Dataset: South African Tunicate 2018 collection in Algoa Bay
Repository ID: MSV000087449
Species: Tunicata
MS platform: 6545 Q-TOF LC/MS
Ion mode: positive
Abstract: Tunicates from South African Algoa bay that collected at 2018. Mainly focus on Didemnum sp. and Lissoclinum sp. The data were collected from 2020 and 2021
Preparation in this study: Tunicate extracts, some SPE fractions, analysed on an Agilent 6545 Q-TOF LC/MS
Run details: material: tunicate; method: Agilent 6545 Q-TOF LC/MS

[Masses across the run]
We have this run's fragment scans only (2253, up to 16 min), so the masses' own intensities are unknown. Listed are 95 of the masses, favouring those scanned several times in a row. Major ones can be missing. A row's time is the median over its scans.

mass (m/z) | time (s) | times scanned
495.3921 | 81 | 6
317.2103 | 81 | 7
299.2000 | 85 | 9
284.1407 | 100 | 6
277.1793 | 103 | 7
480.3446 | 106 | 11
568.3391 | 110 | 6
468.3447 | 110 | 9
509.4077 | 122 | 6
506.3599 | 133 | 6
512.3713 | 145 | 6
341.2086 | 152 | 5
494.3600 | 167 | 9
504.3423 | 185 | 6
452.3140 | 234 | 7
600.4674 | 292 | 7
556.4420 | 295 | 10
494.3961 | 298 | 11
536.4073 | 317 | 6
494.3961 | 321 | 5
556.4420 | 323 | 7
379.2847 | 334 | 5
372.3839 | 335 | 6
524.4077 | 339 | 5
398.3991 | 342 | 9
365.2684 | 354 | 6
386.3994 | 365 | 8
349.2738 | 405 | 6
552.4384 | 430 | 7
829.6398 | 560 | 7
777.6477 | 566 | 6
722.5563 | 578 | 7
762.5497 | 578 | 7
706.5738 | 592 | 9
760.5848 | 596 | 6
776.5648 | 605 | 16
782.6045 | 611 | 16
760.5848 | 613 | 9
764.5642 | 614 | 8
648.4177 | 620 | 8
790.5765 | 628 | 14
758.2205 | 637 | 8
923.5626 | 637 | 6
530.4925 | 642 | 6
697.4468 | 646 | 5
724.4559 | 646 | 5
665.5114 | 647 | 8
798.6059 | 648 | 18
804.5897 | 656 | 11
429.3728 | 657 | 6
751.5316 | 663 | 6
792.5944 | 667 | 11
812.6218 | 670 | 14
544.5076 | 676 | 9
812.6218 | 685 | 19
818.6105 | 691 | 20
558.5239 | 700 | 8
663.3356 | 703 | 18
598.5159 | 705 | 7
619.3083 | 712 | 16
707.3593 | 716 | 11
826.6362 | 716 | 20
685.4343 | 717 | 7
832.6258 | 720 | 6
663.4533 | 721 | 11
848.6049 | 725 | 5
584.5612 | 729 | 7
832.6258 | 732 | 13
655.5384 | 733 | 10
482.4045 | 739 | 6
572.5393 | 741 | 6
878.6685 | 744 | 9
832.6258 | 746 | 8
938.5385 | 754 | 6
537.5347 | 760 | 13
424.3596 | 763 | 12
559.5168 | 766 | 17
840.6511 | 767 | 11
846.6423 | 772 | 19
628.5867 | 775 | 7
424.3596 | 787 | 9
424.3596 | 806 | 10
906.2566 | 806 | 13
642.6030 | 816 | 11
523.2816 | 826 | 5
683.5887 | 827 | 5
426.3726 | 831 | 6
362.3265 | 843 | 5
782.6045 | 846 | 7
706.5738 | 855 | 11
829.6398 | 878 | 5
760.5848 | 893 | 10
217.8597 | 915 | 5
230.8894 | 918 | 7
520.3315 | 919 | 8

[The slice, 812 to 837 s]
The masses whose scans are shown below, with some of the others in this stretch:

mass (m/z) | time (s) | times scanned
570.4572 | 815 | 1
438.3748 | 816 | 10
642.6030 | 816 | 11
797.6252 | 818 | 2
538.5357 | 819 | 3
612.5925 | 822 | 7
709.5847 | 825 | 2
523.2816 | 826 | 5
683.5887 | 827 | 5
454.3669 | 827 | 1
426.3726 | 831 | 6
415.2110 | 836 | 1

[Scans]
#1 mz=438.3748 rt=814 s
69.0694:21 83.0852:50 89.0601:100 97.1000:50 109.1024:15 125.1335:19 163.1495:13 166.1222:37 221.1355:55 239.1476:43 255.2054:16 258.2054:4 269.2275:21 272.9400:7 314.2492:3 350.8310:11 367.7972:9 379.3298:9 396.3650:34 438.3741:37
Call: Ion formula probably C30H48NO+. This scan alone may not settle the call.

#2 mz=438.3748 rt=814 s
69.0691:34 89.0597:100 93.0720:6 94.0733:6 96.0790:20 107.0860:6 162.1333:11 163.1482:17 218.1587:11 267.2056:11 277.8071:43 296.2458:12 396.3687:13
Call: Ion formula probably C30H48NO+. This scan alone may not settle the call. Some main peaks are unassigned, so the spectrum may be mixed.

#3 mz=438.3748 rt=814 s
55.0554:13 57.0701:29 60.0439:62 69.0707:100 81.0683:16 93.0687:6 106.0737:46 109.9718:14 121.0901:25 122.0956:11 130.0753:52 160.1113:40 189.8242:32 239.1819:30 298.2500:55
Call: Ion formula probably C30H48NO+. This scan alone may not settle the call.

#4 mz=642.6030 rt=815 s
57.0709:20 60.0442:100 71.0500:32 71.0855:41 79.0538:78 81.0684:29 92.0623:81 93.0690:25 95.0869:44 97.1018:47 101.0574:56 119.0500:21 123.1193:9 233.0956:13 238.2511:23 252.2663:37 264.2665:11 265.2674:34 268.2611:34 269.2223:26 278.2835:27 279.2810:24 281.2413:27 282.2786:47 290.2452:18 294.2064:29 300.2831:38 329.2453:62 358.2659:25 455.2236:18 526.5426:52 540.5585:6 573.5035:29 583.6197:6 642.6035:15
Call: Ion formula probably C39H80NO5+.
Peak assignments: 71.0855 C5H11+; 79.0538 C6H7+; 92.0623 C7H8+•; 93.0690 C7H9+; 97.1018 C7H13+; 238.2511 C16H32N+; 252.2663 C17H34N+; 264.2665 C18H34N+; 268.2611 C17H34NO+; 278.2835 C19H36N+; 282.2786 C18H36NO+; 290.2452 C19H32NO+; 526.5426 C38H70+•; 642.6035 C39H80NO5+ precursor

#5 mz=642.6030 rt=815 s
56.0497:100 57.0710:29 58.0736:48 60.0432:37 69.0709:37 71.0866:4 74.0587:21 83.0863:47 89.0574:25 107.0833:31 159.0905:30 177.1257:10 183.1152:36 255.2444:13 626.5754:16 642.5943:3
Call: Ion formula C39H80NO5+; adduct and structure open.

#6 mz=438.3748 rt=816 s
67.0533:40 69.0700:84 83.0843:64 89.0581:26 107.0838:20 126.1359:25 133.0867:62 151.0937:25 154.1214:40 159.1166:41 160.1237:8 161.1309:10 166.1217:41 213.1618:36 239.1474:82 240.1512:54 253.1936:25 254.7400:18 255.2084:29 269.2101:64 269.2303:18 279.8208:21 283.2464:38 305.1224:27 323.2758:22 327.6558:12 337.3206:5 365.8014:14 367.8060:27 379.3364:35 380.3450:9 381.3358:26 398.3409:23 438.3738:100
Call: Ion formula probably C30H48NO+. This scan alone may not settle the call.

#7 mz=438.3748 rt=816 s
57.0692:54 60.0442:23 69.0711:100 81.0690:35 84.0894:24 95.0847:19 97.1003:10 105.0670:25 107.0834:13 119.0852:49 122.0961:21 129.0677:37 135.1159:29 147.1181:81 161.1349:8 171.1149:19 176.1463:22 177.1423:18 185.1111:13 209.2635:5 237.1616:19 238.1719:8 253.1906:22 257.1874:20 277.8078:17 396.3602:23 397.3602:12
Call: Ion formula probably C30H48NO+. This scan alone may not settle the call.

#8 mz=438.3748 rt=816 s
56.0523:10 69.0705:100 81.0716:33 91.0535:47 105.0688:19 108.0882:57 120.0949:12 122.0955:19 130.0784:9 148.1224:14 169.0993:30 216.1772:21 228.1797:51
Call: Ion formula probably C30H48NO+. This scan alone may not settle the call. Some main peaks are unassigned, so the spectrum may be mixed.

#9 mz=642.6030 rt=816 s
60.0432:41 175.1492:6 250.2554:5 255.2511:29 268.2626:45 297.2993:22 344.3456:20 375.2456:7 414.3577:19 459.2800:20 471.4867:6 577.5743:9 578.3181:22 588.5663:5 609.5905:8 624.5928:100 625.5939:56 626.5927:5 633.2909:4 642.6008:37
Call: Ion C39H80NO5+, likely [M+H]+ of C39H79NO5; structure open.
Peak assignments: 60.0432 C2H6NO+; 268.2626 C17H34NO+; 414.3577 C24H48NO4+; 588.5663 C39H74NO2+ (3 H2O lost); 624.5928 C39H78NO4+ (H2O lost); 642.6008 C39H80NO5+ precursor

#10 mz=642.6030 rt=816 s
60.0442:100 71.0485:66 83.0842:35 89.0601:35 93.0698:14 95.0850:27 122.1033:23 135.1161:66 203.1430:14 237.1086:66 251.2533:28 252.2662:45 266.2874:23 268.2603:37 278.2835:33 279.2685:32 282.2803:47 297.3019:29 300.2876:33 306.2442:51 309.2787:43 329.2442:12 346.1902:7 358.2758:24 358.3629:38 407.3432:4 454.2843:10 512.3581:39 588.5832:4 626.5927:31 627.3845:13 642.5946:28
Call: Tentatively the lipid Cer 39:0;O4 (C39H79NO5, [M+H]+).

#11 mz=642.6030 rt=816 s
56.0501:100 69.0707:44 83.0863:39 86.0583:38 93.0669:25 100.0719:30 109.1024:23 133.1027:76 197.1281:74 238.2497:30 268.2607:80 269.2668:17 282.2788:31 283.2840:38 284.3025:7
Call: Ion formula C39H80NO5+; adduct and structure open.

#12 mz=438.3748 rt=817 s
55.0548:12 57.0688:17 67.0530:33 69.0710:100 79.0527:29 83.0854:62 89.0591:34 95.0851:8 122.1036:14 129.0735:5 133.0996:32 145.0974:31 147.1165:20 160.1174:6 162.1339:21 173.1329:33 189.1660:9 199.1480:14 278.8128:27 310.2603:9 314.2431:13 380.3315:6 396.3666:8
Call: Ion formula probably C30H48NO+. This scan alone may not settle the call.

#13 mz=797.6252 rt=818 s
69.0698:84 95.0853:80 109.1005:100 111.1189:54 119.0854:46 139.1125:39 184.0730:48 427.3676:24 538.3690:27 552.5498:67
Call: By mass alone: 119.0854 C9H11+, 109.1005 C8H13+, 95.0853 C7H11+, 69.0698 C5H9+.

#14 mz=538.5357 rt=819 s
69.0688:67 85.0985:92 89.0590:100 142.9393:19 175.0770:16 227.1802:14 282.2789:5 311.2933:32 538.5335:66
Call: By mass alone: 89.0590 C4H9O2+, 69.0688 C5H9+. Possible markers: 89.0590 (polyethylene glycol unit).

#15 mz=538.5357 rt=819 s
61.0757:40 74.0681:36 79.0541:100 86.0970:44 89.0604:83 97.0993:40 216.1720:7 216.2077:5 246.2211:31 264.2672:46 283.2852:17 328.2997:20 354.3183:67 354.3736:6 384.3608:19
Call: By mass alone: 86.0970 C5H12N+, 79.0541 C6H7+, 61.0757 C2H9N2+. Possible markers: 86.0970 (leucine or isoleucine immonium).

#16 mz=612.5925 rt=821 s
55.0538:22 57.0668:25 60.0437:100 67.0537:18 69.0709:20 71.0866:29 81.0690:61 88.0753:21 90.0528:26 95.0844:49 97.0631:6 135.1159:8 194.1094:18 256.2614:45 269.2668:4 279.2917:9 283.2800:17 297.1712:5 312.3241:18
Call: Ion formula C38H78NO4+; adduct and structure open.
Peak assignments: 55.0538 C4H7+; 67.0537 C5H7+; 81.0690 C6H9+; 95.0844 C7H11+; 135.1159 C10H15+; 256.2614 C16H34NO+; 312.3241 C20H42NO+

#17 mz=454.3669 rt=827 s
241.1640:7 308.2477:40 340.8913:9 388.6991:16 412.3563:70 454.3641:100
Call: Ion formula probably C30H48NO2+.
Peak assignments: 308.2477 C23H32+•; 412.3563 C28H46NO+ (C2H2O lost); 454.3641 C30H48NO2+ precursor

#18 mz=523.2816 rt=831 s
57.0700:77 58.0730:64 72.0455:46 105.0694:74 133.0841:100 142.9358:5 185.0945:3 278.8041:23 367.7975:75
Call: By mass alone: 105.0694 C8H9+, 57.0700 C4H9+.

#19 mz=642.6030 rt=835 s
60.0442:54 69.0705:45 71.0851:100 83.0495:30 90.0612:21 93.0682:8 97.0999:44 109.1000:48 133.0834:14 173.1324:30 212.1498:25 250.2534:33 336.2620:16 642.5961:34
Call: Ion formula C39H80NO5+; adduct and structure open.
Peak assignments: 69.0705 C5H9+; 71.0851 C5H11+; 83.0495 C5H7O+; 97.0999 C7H13+; 109.1000 C8H13+; 173.1324 C13H17+; 250.2534 C17H32N+; 642.5961 C39H80NO5+ precursor

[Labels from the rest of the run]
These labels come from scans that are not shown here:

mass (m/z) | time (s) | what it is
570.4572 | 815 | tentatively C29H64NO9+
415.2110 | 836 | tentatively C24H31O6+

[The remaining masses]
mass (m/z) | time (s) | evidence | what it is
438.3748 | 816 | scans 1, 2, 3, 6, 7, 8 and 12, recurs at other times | tentatively C30H48NO+ (perhaps background, or a peak's tail)
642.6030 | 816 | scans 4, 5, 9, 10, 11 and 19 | tentatively Cer 39:0;O4, C39H79NO5 [M+H]+
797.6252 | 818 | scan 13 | no label
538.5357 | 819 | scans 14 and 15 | no label
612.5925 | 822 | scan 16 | C38H78NO4+
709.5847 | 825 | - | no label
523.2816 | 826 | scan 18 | no label
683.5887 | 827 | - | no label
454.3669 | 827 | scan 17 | tentatively C30H48NO2+
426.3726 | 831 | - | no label